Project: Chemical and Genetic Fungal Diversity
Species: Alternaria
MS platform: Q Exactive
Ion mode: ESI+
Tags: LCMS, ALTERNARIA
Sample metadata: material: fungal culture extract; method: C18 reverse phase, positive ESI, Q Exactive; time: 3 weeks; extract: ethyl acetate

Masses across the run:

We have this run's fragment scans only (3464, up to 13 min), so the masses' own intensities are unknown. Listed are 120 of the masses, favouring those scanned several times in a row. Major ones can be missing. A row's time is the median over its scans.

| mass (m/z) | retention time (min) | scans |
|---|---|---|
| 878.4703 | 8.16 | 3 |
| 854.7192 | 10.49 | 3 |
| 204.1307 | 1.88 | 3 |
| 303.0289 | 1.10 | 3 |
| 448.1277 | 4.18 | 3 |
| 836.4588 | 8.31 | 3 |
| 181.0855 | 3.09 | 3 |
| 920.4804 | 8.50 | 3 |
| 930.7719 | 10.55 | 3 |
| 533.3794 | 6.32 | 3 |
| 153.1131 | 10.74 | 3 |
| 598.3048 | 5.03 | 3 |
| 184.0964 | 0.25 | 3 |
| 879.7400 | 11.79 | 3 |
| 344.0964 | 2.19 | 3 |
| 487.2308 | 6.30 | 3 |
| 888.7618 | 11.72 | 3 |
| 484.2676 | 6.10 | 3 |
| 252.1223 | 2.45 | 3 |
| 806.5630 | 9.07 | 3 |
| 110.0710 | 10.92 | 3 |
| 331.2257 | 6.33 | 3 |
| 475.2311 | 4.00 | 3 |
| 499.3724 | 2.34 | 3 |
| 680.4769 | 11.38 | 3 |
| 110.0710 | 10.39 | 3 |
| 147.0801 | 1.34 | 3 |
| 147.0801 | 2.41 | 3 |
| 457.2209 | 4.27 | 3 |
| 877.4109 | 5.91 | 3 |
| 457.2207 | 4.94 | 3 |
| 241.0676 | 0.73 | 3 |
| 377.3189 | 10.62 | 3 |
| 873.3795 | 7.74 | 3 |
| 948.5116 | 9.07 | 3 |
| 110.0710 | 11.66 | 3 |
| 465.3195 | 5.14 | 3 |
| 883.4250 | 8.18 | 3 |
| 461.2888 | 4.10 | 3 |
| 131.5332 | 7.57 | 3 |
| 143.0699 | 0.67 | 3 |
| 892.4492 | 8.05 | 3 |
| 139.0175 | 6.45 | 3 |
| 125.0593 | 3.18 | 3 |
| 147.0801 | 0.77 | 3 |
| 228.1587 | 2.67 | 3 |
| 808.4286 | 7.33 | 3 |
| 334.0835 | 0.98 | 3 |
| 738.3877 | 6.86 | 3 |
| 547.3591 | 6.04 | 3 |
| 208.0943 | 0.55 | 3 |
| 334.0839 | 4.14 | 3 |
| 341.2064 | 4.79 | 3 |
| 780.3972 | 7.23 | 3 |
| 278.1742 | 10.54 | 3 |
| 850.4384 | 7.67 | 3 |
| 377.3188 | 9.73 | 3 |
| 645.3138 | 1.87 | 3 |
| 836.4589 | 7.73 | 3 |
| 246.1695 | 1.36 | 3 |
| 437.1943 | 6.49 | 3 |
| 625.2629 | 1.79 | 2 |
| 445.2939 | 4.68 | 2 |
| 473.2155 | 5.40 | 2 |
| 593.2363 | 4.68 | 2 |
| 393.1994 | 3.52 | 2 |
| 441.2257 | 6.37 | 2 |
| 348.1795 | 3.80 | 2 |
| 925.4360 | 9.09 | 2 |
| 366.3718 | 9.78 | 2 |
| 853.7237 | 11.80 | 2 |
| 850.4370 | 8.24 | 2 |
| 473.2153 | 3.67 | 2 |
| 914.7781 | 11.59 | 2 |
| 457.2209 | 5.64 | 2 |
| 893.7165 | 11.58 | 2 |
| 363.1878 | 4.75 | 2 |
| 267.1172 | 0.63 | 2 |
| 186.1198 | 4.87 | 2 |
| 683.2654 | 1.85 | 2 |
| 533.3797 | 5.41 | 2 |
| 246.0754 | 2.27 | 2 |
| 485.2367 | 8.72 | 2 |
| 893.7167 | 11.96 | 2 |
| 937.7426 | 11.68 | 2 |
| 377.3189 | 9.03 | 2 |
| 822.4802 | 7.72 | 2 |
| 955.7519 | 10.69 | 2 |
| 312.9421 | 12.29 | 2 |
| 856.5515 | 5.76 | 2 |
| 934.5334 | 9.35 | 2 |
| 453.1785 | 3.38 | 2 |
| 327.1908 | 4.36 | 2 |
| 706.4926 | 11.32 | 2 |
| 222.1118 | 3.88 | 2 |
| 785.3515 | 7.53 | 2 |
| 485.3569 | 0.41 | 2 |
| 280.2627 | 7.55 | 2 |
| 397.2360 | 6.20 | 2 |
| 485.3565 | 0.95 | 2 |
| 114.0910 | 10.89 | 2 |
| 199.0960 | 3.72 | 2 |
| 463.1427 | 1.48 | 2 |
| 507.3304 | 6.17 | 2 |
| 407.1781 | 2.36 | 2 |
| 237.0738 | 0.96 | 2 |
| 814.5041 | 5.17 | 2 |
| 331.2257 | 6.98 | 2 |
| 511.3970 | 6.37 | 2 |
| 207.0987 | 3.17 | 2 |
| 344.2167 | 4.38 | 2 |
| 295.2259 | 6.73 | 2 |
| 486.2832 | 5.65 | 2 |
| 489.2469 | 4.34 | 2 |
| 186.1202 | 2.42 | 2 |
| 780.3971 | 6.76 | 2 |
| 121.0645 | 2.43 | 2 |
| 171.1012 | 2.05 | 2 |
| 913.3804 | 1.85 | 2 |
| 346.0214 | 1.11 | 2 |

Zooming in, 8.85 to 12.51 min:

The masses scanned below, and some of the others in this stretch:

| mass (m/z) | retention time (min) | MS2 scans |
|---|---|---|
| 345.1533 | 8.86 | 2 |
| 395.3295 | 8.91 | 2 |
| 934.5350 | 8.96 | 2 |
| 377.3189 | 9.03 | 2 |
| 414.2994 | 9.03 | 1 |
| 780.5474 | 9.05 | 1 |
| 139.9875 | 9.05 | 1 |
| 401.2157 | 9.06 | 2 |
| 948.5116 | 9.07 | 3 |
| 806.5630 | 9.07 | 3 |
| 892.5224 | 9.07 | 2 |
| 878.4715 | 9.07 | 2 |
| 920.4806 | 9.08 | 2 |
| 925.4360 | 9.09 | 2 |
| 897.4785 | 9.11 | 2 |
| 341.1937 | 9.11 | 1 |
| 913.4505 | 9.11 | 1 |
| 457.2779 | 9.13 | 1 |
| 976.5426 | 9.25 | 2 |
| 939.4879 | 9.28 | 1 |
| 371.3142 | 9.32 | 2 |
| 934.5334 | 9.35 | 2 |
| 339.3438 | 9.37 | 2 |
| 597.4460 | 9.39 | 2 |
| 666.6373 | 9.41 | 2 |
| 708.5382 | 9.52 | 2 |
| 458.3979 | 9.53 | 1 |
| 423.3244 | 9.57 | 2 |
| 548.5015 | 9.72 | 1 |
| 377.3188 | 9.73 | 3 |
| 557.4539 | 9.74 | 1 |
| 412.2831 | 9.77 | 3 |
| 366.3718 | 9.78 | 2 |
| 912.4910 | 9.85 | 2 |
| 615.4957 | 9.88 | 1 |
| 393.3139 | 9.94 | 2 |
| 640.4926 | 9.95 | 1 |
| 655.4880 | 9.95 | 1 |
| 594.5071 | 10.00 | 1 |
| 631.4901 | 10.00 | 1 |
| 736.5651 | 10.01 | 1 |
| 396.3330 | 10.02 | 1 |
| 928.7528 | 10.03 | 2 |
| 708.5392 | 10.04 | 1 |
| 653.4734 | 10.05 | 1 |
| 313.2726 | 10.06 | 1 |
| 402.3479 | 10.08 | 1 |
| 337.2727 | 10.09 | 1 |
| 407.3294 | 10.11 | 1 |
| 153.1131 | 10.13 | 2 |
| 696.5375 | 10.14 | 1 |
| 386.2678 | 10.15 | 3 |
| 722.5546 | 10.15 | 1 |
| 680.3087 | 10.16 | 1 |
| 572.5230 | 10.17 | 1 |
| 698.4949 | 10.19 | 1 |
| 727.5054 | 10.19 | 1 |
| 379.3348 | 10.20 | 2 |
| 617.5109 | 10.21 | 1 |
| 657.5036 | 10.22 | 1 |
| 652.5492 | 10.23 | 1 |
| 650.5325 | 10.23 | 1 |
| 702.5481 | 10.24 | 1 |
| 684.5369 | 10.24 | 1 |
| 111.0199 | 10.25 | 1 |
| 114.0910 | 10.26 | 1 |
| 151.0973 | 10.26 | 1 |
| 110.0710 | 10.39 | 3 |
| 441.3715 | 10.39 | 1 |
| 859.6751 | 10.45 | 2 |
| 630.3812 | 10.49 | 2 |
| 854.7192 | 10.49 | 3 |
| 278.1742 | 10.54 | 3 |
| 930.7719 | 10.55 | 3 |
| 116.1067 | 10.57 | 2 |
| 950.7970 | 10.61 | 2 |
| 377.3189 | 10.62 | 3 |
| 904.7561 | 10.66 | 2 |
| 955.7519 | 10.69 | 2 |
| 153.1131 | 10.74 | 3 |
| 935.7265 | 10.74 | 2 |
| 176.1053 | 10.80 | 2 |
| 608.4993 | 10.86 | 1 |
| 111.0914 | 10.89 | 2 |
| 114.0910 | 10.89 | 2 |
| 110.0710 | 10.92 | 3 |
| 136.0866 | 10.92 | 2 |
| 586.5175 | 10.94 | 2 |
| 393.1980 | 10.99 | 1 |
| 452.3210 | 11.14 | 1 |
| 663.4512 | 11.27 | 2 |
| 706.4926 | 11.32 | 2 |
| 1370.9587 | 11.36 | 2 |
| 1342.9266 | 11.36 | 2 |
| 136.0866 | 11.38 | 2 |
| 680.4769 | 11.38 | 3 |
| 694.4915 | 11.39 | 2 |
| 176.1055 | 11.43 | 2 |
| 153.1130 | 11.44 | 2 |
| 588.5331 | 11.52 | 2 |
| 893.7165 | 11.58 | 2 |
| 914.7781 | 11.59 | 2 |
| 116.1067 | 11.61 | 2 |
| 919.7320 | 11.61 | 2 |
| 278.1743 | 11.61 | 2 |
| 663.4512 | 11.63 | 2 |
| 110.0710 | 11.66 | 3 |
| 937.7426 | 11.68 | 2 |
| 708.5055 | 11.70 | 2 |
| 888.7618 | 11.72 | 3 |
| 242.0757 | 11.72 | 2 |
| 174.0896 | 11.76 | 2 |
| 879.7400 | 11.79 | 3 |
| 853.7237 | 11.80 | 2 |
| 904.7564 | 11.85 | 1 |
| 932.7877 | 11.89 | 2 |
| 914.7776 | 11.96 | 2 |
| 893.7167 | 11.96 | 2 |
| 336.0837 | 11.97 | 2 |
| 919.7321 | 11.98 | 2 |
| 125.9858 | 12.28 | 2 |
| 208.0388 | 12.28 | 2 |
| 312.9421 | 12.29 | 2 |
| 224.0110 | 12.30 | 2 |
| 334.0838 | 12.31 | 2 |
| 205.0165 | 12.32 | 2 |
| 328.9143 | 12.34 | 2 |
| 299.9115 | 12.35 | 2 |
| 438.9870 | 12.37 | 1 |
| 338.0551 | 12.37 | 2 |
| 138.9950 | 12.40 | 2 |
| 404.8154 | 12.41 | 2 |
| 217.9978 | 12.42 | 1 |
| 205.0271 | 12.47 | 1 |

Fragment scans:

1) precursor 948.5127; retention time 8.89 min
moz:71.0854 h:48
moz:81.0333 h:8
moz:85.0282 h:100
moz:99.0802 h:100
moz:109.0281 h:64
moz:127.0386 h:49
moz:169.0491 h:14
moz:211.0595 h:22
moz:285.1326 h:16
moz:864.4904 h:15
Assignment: Ion formula probably C46H78NO19+.
Assigned peaks:
m/z 71.0854 C5H11+
m/z 81.0333 C5H5O+
m/z 85.0282 C4H5O2+
m/z 99.0802 C6H11O+
m/z 109.0281 C6H5O2+
m/z 127.0386 C6H7O3+
m/z 169.0491 C8H9O4+
m/z 211.0595 C10H11O5+
m/z 285.1326 C14H21O6+
m/z 864.4904 C42H74NO17+

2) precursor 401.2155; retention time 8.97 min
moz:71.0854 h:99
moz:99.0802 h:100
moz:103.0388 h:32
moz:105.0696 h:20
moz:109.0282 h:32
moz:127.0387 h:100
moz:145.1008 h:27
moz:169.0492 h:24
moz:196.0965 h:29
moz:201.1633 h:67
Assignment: C20H33O8+; most likely C20H32O8 as [M+H]+. No structure assigned.
Assigned peaks:
m/z 71.0854 C5H11+
m/z 99.0802 C6H11O+
m/z 103.0388 C4H7O3+
m/z 105.0696 C8H9+
m/z 109.0282 C6H5O2+
m/z 127.0387 C6H7O3+
m/z 145.1008 C11H13+
m/z 169.0492 C8H9O4+
m/z 201.1633 C15H21+

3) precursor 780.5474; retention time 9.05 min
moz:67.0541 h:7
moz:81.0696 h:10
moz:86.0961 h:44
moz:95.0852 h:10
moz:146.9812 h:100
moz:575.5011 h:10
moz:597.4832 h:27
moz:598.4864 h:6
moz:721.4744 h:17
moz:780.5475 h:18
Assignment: C42H80NNaO8P+; most likely C42H80NO8P as [M+Na]+. No structure assigned. Class: Glycerophospholipids.
Assigned peaks:
m/z 67.0541 C5H7+
m/z 81.0696 C6H9+
m/z 86.0961 C5H12N+
m/z 95.0852 C7H11+
m/z 146.9812 C2H5NaO4P+
m/z 721.4744 C39H71NaO8P+
m/z 780.5475 precursor

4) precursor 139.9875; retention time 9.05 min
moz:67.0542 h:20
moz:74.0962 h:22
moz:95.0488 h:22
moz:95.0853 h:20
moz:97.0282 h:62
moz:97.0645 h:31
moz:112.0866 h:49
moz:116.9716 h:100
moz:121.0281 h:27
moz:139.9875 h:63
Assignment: Likely inorganic or metal-containing ion. This scan alone may not settle the call.

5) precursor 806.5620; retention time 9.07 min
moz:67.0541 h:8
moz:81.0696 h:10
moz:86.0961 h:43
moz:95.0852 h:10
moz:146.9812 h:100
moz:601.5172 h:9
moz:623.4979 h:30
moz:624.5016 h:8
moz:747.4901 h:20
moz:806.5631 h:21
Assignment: C44H82NNaO8P+; most likely C44H82NO8P as [M+Na]+. No structure assigned. Class: Glycerophospholipids.
Assigned peaks:
m/z 67.0541 C5H7+
m/z 81.0696 C6H9+
m/z 86.0961 C5H12N+
m/z 95.0852 C7H11+
m/z 146.9812 C2H5NaO4P+
m/z 747.4901 C41H73NaO8P+
m/z 806.5631 precursor

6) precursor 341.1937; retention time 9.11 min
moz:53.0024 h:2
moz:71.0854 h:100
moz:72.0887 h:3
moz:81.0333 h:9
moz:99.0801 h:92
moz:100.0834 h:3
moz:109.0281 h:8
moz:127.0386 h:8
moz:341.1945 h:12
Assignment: Fragments with one fitting formula: 127.0386 C6H7O3+, 109.0281 C6H5O2+, 99.0801 C6H11O+, 81.0333 C5H5O+, 71.0854 C5H11+. Tentative formulas, best first: C18H29O6+ 0.41. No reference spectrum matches.

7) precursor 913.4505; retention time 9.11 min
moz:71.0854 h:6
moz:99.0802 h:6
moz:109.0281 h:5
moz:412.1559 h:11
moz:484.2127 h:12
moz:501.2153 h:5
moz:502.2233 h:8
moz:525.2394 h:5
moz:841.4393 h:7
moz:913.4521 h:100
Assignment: Ion formula probably C44H74KO17+. This ion alone may not settle the call.
Assigned peaks:
m/z 71.0854 C5H11+
m/z 99.0802 C6H11O+
m/z 109.0281 C6H5O2+
m/z 501.2153 C20H37O14+
m/z 525.2394 C19H41O16+
m/z 913.4521 precursor

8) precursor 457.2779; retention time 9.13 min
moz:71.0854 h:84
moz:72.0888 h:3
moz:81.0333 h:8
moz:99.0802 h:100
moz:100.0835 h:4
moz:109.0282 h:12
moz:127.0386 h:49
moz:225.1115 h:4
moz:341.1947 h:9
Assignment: The ion is C24H41O8+.
Assigned peaks:
m/z 71.0854 C5H11+
m/z 81.0333 C5H5O+
m/z 99.0802 C6H11O+
m/z 109.0282 C6H5O2+
m/z 127.0386 C6H7O3+
m/z 225.1115 C12H17O4+
m/z 341.1947 C18H29O6+

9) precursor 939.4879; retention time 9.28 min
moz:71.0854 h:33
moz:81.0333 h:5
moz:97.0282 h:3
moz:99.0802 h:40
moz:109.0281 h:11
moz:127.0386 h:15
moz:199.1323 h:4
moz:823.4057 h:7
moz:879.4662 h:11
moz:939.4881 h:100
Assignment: C46H76NaO18+; most likely C46H76O18 as [M+Na]+. No structure assigned.
Assigned peaks:
m/z 71.0854 C5H11+
m/z 81.0333 C5H5O+
m/z 97.0282 C5H5O2+
m/z 99.0802 C6H11O+
m/z 109.0281 C6H5O2+
m/z 127.0386 C6H7O3+
m/z 199.1323 C11H19O3+
m/z 823.4057 C40H64NaO16+
m/z 879.4662 C44H72NaO16+
m/z 939.4881 precursor

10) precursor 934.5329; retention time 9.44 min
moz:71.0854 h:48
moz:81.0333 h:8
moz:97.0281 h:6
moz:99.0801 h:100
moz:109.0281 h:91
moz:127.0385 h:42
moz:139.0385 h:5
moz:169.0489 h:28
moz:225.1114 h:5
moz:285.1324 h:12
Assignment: Appears at about the same time as scan 9, and the two masses fit one molecule, C46H76O18, as [M+Na]+ there and [M+NH4]+ here. So this ion is probably C46H80NO18+.
Assigned peaks:
m/z 71.0854 C5H11+
m/z 81.0333 C5H5O+
m/z 97.0281 C5H5O2+
m/z 99.0801 C6H11O+
m/z 109.0281 C6H5O2+
m/z 127.0385 C6H7O3+
m/z 139.0385 C7H7O3+
m/z 169.0489 C8H9O4+
m/z 225.1114 C12H17O4+
m/z 285.1324 C14H21O6+

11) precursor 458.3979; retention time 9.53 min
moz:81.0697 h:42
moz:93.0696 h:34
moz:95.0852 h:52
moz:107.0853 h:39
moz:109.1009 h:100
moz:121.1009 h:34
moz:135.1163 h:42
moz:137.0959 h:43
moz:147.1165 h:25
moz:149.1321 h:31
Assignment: C30H52NO2+; most likely C30H48O2 as [M+NH4]+. No structure assigned. Class: Prenol lipids.
Assigned peaks:
m/z 81.0697 C6H9+
m/z 93.0696 C7H9+
m/z 95.0852 C7H11+
m/z 107.0853 C8H11+
m/z 109.1009 C8H13+
m/z 121.1009 C9H13+
m/z 135.1163 C10H15+
m/z 137.0959 C9H13O+
m/z 147.1165 C11H15+
m/z 149.1321 C11H17+

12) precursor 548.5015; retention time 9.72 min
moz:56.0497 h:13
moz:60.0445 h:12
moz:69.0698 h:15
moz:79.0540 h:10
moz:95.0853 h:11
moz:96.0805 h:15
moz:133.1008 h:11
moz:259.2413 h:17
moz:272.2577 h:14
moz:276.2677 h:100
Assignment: The ion is C35H66NO3+.
Assigned peaks:
m/z 56.0497 C3H6N+
m/z 60.0445 C2H6NO+
m/z 69.0698 C5H9+
m/z 79.0540 C6H7+
m/z 95.0853 C7H11+
m/z 96.0805 C6H10N+
m/z 133.1008 C10H13+
m/z 259.2413 C19H31+
m/z 272.2577 C16H34NO2+
m/z 276.2677 C19H34N+

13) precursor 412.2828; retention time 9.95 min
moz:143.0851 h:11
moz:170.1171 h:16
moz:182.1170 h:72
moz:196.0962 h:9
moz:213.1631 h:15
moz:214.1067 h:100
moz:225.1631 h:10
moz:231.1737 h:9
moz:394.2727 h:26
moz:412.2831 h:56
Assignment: The ion is C26H38NO3+. Class: Prenol lipids.
Assigned peaks:
m/z 143.0851 C11H11+
m/z 170.1171 C9H16NO2+
m/z 182.1170 C10H16NO2+
m/z 196.0962 C10H14NO3+
m/z 213.1631 C16H21+
m/z 225.1631 C17H21+
m/z 231.1737 C16H23O+
m/z 394.2727 C26H36NO2+
m/z 412.2831 precursor

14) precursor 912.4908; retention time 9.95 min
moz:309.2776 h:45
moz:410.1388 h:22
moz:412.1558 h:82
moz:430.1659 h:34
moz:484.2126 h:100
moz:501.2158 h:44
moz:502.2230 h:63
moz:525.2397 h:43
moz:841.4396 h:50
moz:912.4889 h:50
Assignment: Ion formula probably C46H74NO17+. This ion alone may not settle the call.
Assigned peaks:
m/z 309.2776 C20H37O2+
m/z 410.1388 C26H20NO4+
m/z 501.2158 C20H37O14+
m/z 525.2397 C22H39NO13+•
m/z 912.4889 precursor

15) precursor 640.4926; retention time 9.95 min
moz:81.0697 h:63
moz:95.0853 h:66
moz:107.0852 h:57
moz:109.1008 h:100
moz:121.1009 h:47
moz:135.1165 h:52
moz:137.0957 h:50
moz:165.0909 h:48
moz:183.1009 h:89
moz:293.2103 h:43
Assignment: Tentative formulas, best first: C40H66NO5+ 0.63. The first would be C40H62O5 as [M+NH4]+. Under C40H66NO5+: fragments: 293.2103 C18H29O3+, 183.1009 C10H15O3+, 165.0909 C10H13O2+, 137.0957 C9H13O+, 135.1165 C10H15+, 121.1009 C9H13+, 109.1008 C8H13+, 107.0852 C8H11+, 95.0853 C7H11+, 81.0697 C6H9+. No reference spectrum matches.

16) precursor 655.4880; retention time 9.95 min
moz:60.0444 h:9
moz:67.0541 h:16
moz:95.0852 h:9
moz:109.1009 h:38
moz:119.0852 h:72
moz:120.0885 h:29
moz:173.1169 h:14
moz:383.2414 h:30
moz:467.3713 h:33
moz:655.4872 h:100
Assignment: Ion formula probably C39H68NaO6+.
Assigned peaks:
m/z 67.0541 C5H7+
m/z 95.0852 C7H11+
m/z 109.1009 C8H13+
m/z 119.0852 C9H11+
m/z 173.1169 C9H17O3+
m/z 383.2414 C21H35O6+
m/z 467.3713 C28H51O5+
m/z 655.4872 precursor

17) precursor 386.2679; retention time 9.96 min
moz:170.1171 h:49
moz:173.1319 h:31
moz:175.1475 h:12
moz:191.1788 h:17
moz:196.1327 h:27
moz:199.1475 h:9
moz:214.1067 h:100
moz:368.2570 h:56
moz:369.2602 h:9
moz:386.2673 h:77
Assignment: C24H36NO3+; most likely C24H35NO3 as [M+H]+. No structure assigned.
Assigned peaks:
m/z 170.1171 C9H16NO2+
m/z 173.1319 C13H17+
m/z 175.1475 C13H19+
m/z 191.1788 C14H23+
m/z 196.1327 C11H18NO2+
m/z 199.1475 C15H19+
m/z 368.2570 C24H34NO2+
m/z 386.2673 precursor

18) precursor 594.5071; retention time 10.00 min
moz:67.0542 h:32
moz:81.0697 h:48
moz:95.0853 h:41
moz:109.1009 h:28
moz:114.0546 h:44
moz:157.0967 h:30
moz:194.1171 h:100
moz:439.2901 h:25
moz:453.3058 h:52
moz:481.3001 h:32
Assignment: Ion formula probably C36H68NO5+. This scan alone may not settle the call.
Assigned peaks:
m/z 67.0542 C5H7+
m/z 81.0697 C6H9+
m/z 95.0853 C7H11+
m/z 109.1009 C8H13+
m/z 194.1171 C11H16NO2+

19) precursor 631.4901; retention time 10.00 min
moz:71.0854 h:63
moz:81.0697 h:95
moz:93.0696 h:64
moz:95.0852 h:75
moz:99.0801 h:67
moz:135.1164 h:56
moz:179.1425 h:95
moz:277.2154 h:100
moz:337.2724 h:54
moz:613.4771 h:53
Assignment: Ion formula probably C39H67O6+.
Assigned peaks:
m/z 71.0854 C5H11+
m/z 81.0697 C6H9+
m/z 93.0696 C7H9+
m/z 95.0852 C7H11+
m/z 99.0801 C6H11O+
m/z 135.1164 C10H15+
m/z 179.1425 C12H19O+
m/z 277.2154 C18H29O2+
m/z 337.2724 C21H37O3+

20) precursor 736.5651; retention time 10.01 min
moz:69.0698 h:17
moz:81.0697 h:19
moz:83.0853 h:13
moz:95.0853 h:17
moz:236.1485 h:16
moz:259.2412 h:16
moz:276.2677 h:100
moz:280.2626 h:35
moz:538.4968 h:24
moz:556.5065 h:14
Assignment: Fragments with one fitting formula: 95.0853 C7H11+, 83.0853 C6H11+, 81.0697 C6H9+, 69.0698 C5H9+. Tentative formulas, best first: C50H74NO3+ 0.12. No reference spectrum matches.

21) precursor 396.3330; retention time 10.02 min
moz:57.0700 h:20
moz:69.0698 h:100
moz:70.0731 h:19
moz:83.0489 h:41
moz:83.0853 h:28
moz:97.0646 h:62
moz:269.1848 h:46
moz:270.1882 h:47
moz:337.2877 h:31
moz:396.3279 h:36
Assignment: Fragments with one fitting formula: 97.0646 C6H9O+, 83.0853 C6H11+, 83.0489 C5H7O+, 69.0698 C5H9+, 57.0700 C4H9+. No confident formula. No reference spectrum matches.

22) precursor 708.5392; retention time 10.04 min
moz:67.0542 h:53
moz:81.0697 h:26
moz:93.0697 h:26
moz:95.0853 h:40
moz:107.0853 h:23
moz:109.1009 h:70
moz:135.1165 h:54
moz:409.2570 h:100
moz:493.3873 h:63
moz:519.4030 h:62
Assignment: Ion formula probably C41H74NO8+.
Assigned peaks:
m/z 67.0542 C5H7+
m/z 81.0697 C6H9+
m/z 93.0697 C7H9+
m/z 95.0853 C7H11+
m/z 107.0853 C8H11+
m/z 109.1009 C8H13+
m/z 135.1165 C10H15+
m/z 409.2570 C23H37O6+
m/z 493.3873 C30H53O5+
m/z 519.4030 C32H55O5+

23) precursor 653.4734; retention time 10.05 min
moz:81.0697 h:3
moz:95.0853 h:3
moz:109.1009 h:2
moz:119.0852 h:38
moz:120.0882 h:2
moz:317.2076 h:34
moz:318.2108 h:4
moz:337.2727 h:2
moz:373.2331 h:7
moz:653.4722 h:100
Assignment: C39H66NaO6+; most likely C39H66O6 as [M+Na]+. No structure assigned.
Assigned peaks:
m/z 81.0697 C6H9+
m/z 95.0853 C7H11+
m/z 109.1009 C8H13+
m/z 119.0852 C9H11+
m/z 317.2076 C18H30NaO3+
m/z 337.2727 C21H37O3+
m/z 373.2331 C21H34NaO4+
m/z 653.4722 precursor

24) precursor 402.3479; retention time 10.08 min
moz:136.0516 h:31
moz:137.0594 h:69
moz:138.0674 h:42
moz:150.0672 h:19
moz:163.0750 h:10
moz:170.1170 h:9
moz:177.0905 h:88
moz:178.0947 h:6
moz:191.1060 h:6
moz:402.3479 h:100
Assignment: Fragments with one fitting formula: 170.1170 C9H16NO2+, 137.0594 C8H9O2+. Tentative formulas, best first: C23H49NO2P+ 0.12. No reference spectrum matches.

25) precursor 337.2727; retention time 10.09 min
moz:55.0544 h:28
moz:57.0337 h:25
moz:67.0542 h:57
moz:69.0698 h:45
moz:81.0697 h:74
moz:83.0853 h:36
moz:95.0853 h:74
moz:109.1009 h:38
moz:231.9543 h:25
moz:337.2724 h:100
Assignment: A weak lead: MG 18:2, C21H38O4, [M+H-H2O]+.
Assigned peaks:
m/z 55.0544 C4H7+
m/z 57.0337 C3H5O+
m/z 67.0542 C5H7+
m/z 69.0698 C5H9+
m/z 81.0697 C6H9+
m/z 83.0853 C6H11+
m/z 95.0853 C7H11+
m/z 109.1009 C8H13+
m/z 337.2724 precursor

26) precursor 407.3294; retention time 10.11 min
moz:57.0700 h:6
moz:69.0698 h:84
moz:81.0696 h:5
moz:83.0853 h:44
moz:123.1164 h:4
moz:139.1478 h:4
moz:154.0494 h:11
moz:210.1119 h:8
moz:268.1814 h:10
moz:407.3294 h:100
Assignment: Ion formula probably C29H43O+.
Candidates, with the chance of each:
CC(=CC(C)C1CCC2=C3C=CC4=CC(=O)CCC4(C)C3CCC21C)C(C)C(C)C as [M+H]+ 40%
stigmasta-4,6,8(14),22-tetraen-3-one, CCC(C=CC(C)C1CCC2=C3C=CC4=CC(=O)CCC4(C)C3CCC21C)C(C)C as [M+H]+ 5%
COC1C=C2C(=CCC3(C)C2CCC3C(C)C=CC(C)C(C)C)C2(C)CCC(O)CC12O as [M+H-2H2O]+ 4%
other 51%
Assigned peaks:
m/z 57.0700 C4H9+
m/z 69.0698 C5H9+
m/z 81.0696 C6H9+
m/z 83.0853 C6H11+
m/z 123.1164 C9H15+
m/z 139.1478 C10H19+
m/z 268.1814 C19H24O+•
m/z 407.3294 precursor

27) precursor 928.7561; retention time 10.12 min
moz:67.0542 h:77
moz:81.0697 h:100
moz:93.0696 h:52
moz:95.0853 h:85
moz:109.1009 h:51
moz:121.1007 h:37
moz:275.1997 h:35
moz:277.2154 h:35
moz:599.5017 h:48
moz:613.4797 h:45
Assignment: Ion formula probably C57H102NO8+.
Assigned peaks:
m/z 67.0542 C5H7+
m/z 81.0697 C6H9+
m/z 93.0696 C7H9+
m/z 95.0853 C7H11+
m/z 109.1009 C8H13+
m/z 121.1007 C9H13+
m/z 275.1997 C18H27O2+
m/z 277.2154 C18H29O2+
m/z 599.5017 C39H67O4+
m/z 613.4797 C39H65O5+

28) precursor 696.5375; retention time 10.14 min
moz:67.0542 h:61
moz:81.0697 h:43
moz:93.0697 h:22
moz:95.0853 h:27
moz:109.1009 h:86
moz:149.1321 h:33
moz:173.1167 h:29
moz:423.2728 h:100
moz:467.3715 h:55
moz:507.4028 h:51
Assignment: Ion formula probably C40H74NO8+.
Assigned peaks:
m/z 67.0542 C5H7+
m/z 81.0697 C6H9+
m/z 93.0697 C7H9+
m/z 95.0853 C7H11+
m/z 109.1009 C8H13+
m/z 149.1321 C11H17+
m/z 173.1167 C9H17O3+
m/z 423.2728 C24H39O6+
m/z 467.3715 C28H51O5+
m/z 507.4028 C31H55O5+

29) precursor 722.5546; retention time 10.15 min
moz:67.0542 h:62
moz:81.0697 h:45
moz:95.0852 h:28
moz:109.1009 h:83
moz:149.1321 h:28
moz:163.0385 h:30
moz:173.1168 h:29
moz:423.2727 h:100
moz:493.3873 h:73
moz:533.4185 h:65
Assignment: Ion formula probably C42H76NO8+.
Assigned peaks:
m/z 67.0542 C5H7+
m/z 81.0697 C6H9+
m/z 95.0852 C7H11+
m/z 109.1009 C8H13+
m/z 149.1321 C11H17+
m/z 163.0385 C9H7O3+
m/z 173.1168 C9H17O3+
m/z 423.2727 C24H39O6+
m/z 493.3873 C30H53O5+
m/z 533.4185 C33H57O5+

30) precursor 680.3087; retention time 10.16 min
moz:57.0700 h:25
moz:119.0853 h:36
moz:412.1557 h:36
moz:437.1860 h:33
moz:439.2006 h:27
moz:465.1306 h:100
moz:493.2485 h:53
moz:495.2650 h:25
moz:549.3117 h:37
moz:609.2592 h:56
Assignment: Fragments with one fitting formula: 119.0853 C9H11+, 57.0700 C4H9+. No confident formula. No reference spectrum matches.

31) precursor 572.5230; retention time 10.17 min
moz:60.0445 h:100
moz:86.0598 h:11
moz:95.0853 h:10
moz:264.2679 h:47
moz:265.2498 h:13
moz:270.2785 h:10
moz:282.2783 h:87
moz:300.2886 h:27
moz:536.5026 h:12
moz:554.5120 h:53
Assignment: C34H70NO5+; most likely C34H69NO5 as [M+H]+. No structure assigned. Class: Sphingolipids.
Assigned peaks:
m/z 60.0445 C2H6NO+
m/z 86.0598 C4H8NO+
m/z 95.0853 C7H11+
m/z 264.2679 C18H34N+
m/z 270.2785 C17H36NO+
m/z 282.2783 C18H36NO+
m/z 300.2886 C18H38NO2+
m/z 536.5026 C34H66NO3+
m/z 554.5120 C34H68NO4+

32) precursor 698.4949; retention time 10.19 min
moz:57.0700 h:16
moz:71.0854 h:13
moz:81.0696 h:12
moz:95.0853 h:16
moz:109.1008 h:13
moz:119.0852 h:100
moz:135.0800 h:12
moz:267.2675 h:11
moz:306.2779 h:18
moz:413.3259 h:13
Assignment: C42H68NO7+; most likely C42H64O7 as [M+NH4]+. No structure assigned. This scan alone may not settle the call.
Candidates for C42H64O7 [M+NH4]+, with the chance of each:
CCCCCCCCCCCCCCCCCC(=O)OCC(O)C1OC(c2ccc(C)c(C)c2)OC2COC(c3ccc(C)c(C)c3)OC21 38%
other 62%
Assigned peaks:
m/z 57.0700 C4H9+
m/z 71.0854 C5H11+
m/z 81.0696 C6H9+
m/z 95.0853 C7H11+
m/z 109.1008 C8H13+
m/z 119.0852 C9H11+
m/z 135.0800 C9H11O+
m/z 267.2675 C18H35O+
m/z 306.2779 C20H36NO+
m/z 413.3259 C24H45O5+

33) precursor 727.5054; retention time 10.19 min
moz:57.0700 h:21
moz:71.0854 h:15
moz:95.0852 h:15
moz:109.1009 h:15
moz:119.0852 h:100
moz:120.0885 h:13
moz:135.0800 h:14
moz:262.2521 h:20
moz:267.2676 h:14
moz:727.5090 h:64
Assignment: Fragments with one fitting formula: 135.0800 C9H11O+, 119.0852 C9H11+, 109.1009 C8H13+, 95.0852 C7H11+, 71.0854 C5H11+, 57.0700 C4H9+. Tentative formulas, best first: C37H72N2NaO10+ 0.21. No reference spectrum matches.

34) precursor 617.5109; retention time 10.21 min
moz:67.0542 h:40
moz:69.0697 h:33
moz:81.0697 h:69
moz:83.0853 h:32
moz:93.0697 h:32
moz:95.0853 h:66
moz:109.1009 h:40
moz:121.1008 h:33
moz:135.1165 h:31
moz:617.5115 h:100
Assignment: Ion formula probably C39H69O5+.
Assigned peaks:
m/z 67.0542 C5H7+
m/z 69.0697 C5H9+
m/z 81.0697 C6H9+
m/z 83.0853 C6H11+
m/z 93.0697 C7H9+
m/z 95.0853 C7H11+
m/z 109.1009 C8H13+
m/z 121.1008 C9H13+
m/z 135.1165 C10H15+
m/z 617.5115 precursor

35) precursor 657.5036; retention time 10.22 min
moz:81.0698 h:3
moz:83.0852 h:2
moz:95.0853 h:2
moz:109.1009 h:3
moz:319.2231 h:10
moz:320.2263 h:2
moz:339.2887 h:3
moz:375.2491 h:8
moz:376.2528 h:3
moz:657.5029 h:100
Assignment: Ion formula probably C39H70NaO6+.
Assigned peaks:
m/z 81.0698 C6H9+
m/z 83.0852 C6H11+
m/z 95.0853 C7H11+
m/z 109.1009 C8H13+
m/z 319.2231 C18H32NaO3+
m/z 339.2887 C21H39O3+
m/z 375.2491 C21H36NaO4+
m/z 657.5029 precursor

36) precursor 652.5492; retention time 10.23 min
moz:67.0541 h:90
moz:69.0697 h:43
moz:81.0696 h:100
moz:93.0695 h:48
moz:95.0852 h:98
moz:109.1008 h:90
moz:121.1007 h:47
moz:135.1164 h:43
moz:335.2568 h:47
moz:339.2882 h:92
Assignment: Ion formula probably C39H74NO6+.
Assigned peaks:
m/z 67.0541 C5H7+
m/z 69.0697 C5H9+
m/z 81.0696 C6H9+
m/z 93.0695 C7H9+
m/z 95.0852 C7H11+
m/z 109.1008 C8H13+
m/z 121.1007 C9H13+
m/z 135.1164 C10H15+
m/z 335.2568 C21H35O3+
m/z 339.2882 C21H39O3+

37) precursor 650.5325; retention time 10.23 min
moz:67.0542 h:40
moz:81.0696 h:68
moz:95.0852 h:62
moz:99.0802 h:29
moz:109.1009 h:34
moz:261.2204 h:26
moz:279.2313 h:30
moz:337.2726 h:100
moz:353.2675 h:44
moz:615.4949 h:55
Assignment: Ion formula probably C39H72NO6+.
Assigned peaks:
m/z 67.0542 C5H7+
m/z 81.0696 C6H9+
m/z 95.0852 C7H11+
m/z 99.0802 C6H11O+
m/z 109.1009 C8H13+
m/z 261.2204 C18H29O+
m/z 279.2313 C18H31O2+
m/z 337.2726 C21H37O3+
m/z 353.2675 C21H37O4+
m/z 615.4949 C39H67O5+

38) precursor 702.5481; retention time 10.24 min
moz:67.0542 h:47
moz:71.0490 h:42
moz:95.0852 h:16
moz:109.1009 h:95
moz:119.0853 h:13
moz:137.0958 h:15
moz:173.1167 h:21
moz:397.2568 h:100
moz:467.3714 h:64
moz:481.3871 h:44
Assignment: C39H76NO9+; most likely C39H72O9 as [M+NH4]+. No structure assigned.
Assigned peaks:
m/z 67.0542 C5H7+
m/z 71.0490 C4H7O+
m/z 95.0852 C7H11+
m/z 109.1009 C8H13+
m/z 119.0853 C9H11+
m/z 137.0958 C9H13O+
m/z 173.1167 C9H17O3+
m/z 467.3714 C28H51O5+
m/z 481.3871 C29H53O5+

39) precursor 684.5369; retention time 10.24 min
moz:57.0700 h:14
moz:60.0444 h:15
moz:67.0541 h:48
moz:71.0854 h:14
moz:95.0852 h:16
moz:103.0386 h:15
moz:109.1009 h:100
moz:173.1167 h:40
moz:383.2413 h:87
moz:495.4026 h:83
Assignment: Ion formula probably C39H74NO8+.
Assigned peaks:
m/z 57.0700 C4H9+
m/z 67.0541 C5H7+
m/z 71.0854 C5H11+
m/z 95.0852 C7H11+
m/z 103.0386 C4H7O3+
m/z 109.1009 C8H13+
m/z 173.1167 C9H17O3+
m/z 383.2413 C21H35O6+
m/z 495.4026 C30H55O5+

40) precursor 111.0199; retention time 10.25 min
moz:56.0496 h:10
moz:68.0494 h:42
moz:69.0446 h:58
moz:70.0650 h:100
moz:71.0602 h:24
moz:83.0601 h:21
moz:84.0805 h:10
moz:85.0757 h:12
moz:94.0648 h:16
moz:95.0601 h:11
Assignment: No confident formula. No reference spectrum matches.

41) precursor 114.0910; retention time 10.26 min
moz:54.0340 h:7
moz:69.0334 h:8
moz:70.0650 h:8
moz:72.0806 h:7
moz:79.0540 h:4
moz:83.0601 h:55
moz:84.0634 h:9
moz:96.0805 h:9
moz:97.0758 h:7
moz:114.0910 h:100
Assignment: C6H12NO+; most likely C6H11NO as [M+H]+. No structure assigned.

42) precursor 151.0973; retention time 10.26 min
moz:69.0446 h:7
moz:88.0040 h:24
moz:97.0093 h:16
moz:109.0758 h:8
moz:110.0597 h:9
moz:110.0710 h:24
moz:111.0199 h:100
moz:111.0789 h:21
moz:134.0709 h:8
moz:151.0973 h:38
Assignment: Ion formula probably C7H11N4+. Some main peaks are unassigned, so the spectrum may be mixed.

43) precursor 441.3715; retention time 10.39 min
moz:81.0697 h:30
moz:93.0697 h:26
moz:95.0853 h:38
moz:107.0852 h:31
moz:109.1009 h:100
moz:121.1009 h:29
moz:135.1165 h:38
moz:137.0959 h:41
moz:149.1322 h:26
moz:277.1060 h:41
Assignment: C30H49O2+; most likely C30H48O2 as [M+H]+. No structure assigned. Class: Prenol lipids.
Assigned peaks:
m/z 81.0697 C6H9+
m/z 93.0697 C7H9+
m/z 95.0853 C7H11+
m/z 107.0852 C8H11+
m/z 109.1009 C8H13+
m/z 121.1009 C9H13+
m/z 135.1165 C10H15+
m/z 137.0959 C9H13O+
m/z 149.1322 C11H17+

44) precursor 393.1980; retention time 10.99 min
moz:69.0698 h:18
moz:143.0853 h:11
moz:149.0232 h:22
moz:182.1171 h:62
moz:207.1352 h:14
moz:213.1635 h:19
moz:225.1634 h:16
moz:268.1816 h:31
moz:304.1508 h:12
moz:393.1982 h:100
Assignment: Fragments with one fitting formula: 143.0853 C11H11+, 69.0698 C5H9+. No confident formula. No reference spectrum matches.

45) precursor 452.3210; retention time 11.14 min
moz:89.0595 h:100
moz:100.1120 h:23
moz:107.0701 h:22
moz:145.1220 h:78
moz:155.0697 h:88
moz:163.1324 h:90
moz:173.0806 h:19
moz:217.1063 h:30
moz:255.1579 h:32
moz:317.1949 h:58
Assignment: The ion is C22H46NO8+.
Assigned peaks:
m/z 89.0595 C4H9O2+
m/z 107.0701 C4H11O3+
m/z 145.1220 C8H17O2+
m/z 155.0697 C8H11O3+
m/z 163.1324 C8H19O3+
m/z 173.0806 C8H13O4+
m/z 217.1063 C10H17O5+

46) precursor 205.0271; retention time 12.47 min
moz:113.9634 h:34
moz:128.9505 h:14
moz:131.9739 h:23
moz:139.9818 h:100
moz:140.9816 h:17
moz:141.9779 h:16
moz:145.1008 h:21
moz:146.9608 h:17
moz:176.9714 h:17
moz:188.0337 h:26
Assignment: Neutral losses: C3H9NO2 to 113.9634. No confident formula. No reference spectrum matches.

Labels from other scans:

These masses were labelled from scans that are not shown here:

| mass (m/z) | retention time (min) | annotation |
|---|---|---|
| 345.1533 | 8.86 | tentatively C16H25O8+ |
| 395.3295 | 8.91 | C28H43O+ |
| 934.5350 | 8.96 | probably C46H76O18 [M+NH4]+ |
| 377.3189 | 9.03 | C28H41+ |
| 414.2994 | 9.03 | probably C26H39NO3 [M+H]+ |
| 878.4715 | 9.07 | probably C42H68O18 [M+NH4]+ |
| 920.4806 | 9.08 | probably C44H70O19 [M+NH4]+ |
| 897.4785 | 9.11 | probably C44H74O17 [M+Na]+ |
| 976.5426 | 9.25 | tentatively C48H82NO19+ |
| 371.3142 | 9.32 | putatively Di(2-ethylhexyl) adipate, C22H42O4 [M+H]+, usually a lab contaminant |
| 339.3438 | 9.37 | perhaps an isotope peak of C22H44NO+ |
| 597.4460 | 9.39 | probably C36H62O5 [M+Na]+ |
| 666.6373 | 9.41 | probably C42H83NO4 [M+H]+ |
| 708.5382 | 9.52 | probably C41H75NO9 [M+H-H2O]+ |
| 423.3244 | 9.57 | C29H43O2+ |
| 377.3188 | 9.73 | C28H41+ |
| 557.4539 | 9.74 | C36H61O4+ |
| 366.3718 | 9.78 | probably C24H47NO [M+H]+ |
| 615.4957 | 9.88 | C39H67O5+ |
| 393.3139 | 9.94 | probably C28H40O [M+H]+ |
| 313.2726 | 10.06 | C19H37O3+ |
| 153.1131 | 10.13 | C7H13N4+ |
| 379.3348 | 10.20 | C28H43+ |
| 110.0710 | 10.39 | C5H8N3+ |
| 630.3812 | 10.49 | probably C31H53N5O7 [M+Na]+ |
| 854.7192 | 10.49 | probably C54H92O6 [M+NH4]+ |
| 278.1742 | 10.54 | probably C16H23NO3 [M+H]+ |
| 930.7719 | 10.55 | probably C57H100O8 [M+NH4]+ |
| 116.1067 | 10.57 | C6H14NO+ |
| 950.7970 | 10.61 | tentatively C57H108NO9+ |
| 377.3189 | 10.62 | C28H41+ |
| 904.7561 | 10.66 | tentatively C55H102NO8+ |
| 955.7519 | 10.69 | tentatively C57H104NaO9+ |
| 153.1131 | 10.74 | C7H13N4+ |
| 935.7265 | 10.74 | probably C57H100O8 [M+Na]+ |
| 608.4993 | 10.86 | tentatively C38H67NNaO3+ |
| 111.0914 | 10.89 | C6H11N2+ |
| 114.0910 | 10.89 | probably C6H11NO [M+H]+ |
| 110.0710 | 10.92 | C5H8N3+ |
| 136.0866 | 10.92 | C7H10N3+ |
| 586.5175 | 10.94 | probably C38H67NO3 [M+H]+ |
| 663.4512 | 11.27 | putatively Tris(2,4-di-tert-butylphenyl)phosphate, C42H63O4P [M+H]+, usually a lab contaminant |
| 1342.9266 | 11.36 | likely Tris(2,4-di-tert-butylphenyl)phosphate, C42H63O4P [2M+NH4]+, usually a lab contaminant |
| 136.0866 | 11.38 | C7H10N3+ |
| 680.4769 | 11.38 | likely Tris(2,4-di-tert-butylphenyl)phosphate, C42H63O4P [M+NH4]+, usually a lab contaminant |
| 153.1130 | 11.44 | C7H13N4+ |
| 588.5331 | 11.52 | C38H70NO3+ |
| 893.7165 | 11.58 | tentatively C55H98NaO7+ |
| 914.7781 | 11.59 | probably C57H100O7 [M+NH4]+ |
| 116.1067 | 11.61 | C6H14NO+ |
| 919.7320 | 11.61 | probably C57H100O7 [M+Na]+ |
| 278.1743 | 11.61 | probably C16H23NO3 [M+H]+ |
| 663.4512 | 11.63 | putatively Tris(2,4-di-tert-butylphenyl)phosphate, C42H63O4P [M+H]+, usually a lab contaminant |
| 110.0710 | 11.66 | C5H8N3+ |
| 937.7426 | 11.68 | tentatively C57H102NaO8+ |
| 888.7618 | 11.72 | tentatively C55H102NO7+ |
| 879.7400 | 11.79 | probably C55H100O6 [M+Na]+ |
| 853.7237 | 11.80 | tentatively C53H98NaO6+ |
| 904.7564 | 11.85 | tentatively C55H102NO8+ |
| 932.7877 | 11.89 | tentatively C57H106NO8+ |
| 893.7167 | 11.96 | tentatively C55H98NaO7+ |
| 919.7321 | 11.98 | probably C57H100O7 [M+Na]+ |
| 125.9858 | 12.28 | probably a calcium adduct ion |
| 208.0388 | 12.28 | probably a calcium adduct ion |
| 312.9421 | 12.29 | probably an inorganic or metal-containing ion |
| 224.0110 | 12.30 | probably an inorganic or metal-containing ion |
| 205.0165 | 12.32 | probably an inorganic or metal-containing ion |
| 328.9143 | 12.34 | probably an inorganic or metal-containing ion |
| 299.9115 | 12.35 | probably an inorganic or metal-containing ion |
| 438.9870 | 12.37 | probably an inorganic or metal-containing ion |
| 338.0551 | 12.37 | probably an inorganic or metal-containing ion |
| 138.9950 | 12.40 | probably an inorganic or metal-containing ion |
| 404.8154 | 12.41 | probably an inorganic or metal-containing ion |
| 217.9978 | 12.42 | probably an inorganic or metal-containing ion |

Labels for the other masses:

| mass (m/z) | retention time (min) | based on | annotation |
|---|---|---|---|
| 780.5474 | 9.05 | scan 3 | probably C42H80NO8P [M+Na]+ |
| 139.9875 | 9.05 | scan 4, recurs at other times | probably an inorganic or metal-containing ion (perhaps background, or a peak's tail) |
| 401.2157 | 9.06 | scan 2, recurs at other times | probably C20H32O8 [M+H]+ (perhaps background, or a peak's tail) |
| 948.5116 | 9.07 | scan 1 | tentatively C46H78NO19+ |
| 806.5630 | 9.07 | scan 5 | probably C44H82NO8P [M+Na]+ |
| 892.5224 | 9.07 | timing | probably [M+NH4]+ of the molecule that gives 897.4785 (C44H74O17) |
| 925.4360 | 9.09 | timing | probably [M+Na]+ of the molecule that gives 920.4806 (C44H70O19) |
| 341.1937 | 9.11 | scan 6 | not assigned |
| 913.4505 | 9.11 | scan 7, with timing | probably [M+K]+ of the molecule that gives 897.4785 (C44H74O17) |
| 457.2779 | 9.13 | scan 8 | C24H41O8+ |
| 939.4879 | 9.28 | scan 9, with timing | probably [M+Na]+ of the molecule that gives 934.5334 (C46H76O18) |
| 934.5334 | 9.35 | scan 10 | probably C46H76O18 [M+NH4]+ |
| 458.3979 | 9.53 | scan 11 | probably C30H48O2 [M+NH4]+ |
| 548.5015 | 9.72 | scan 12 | C35H66NO3+ |
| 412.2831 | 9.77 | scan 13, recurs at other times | C26H38NO3+ (perhaps background, or a peak's tail) |
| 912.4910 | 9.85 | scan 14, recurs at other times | tentatively C46H74NO17+ (perhaps background, or a peak's tail) |
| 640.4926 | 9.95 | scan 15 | not assigned |
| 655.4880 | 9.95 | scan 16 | tentatively C39H68NaO6+ |
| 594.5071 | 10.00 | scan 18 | tentatively C36H68NO5+ |
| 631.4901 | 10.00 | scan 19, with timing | probably [M+H]+ of the molecule that gives 653.4734 (C39H66O6) |
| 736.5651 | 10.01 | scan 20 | not assigned |
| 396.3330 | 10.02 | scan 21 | not assigned |
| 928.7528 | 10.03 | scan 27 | tentatively C57H102NO8+ |
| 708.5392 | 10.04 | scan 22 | tentatively C41H74NO8+ |
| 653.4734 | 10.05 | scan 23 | probably C39H66O6 [M+Na]+ |
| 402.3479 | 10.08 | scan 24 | not assigned |
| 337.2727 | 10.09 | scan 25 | tentatively MG 18:2, C21H38O4 [M+H-H2O]+ |
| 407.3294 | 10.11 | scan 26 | tentatively C29H43O+ |
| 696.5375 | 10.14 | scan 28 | tentatively C40H74NO8+ |
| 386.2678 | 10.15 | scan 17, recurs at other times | probably C24H35NO3 [M+H]+ (perhaps background, or a peak's tail) |
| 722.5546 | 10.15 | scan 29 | tentatively C42H76NO8+ |
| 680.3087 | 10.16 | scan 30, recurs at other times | not assigned (perhaps background, or a peak's tail) |
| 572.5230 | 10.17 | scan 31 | probably C34H69NO5 [M+H]+ |
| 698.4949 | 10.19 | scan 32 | probably C42H64O7 [M+NH4]+ |
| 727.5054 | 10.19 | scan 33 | not assigned |
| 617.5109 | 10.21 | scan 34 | tentatively C39H69O5+ |
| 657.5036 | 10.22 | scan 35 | tentatively C39H70NaO6+ |
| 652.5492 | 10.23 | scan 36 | tentatively C39H74NO6+ |
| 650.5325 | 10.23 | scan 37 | tentatively C39H72NO6+ |
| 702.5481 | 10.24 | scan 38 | probably C39H72O9 [M+NH4]+ |
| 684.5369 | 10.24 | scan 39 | tentatively C39H74NO8+ |
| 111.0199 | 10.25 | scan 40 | not assigned |
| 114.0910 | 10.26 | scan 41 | probably C6H11NO [M+H]+ |
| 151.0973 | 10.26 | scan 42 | tentatively C7H11N4+ (the spectrum may be mixed) |
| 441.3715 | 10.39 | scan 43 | probably C30H48O2 [M+H]+ |
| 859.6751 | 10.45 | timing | probably [M+Na]+ of the molecule that gives 854.7192 (C54H92O6) |
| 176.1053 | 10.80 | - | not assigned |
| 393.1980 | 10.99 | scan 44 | not assigned |
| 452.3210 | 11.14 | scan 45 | C22H46NO8+ |
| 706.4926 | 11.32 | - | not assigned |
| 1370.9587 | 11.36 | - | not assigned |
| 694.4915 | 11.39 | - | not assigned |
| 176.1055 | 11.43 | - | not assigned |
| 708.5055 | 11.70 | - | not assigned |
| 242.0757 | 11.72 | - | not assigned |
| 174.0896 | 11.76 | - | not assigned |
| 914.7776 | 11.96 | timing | probably [M+NH4]+ of the molecule that gives 919.7321 (C57H100O7) |
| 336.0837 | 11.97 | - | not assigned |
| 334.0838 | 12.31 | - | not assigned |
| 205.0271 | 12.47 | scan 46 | not assigned |

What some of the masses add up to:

- At 9.08 min, 2 masses probably come from one molecule, C44H70O19: 920.4806 [M+NH4]+ and 925.4360 [M+Na]+.
- At 9.11 min, 3 masses probably come from one molecule, C44H74O17: 897.4785 [M+Na]+, 892.5224 [M+NH4]+ and 913.4505 [M+K]+.
- At 9.35 min, 2 masses probably come from one molecule, C46H76O18: 934.5334 [M+NH4]+ and 939.4879 [M+Na]+.
- At 10.05 min, 2 masses probably come from one molecule, C39H66O6: 653.4734 [M+Na]+ and 631.4901 [M+H]+.
- At 10.49 min, 2 masses probably come from one molecule, C54H92O6: 854.7192 [M+NH4]+ and 859.6751 [M+Na]+.
- At 11.98 min, 2 masses probably come from one molecule, C57H100O7: 919.7321 [M+Na]+ and 914.7776 [M+NH4]+.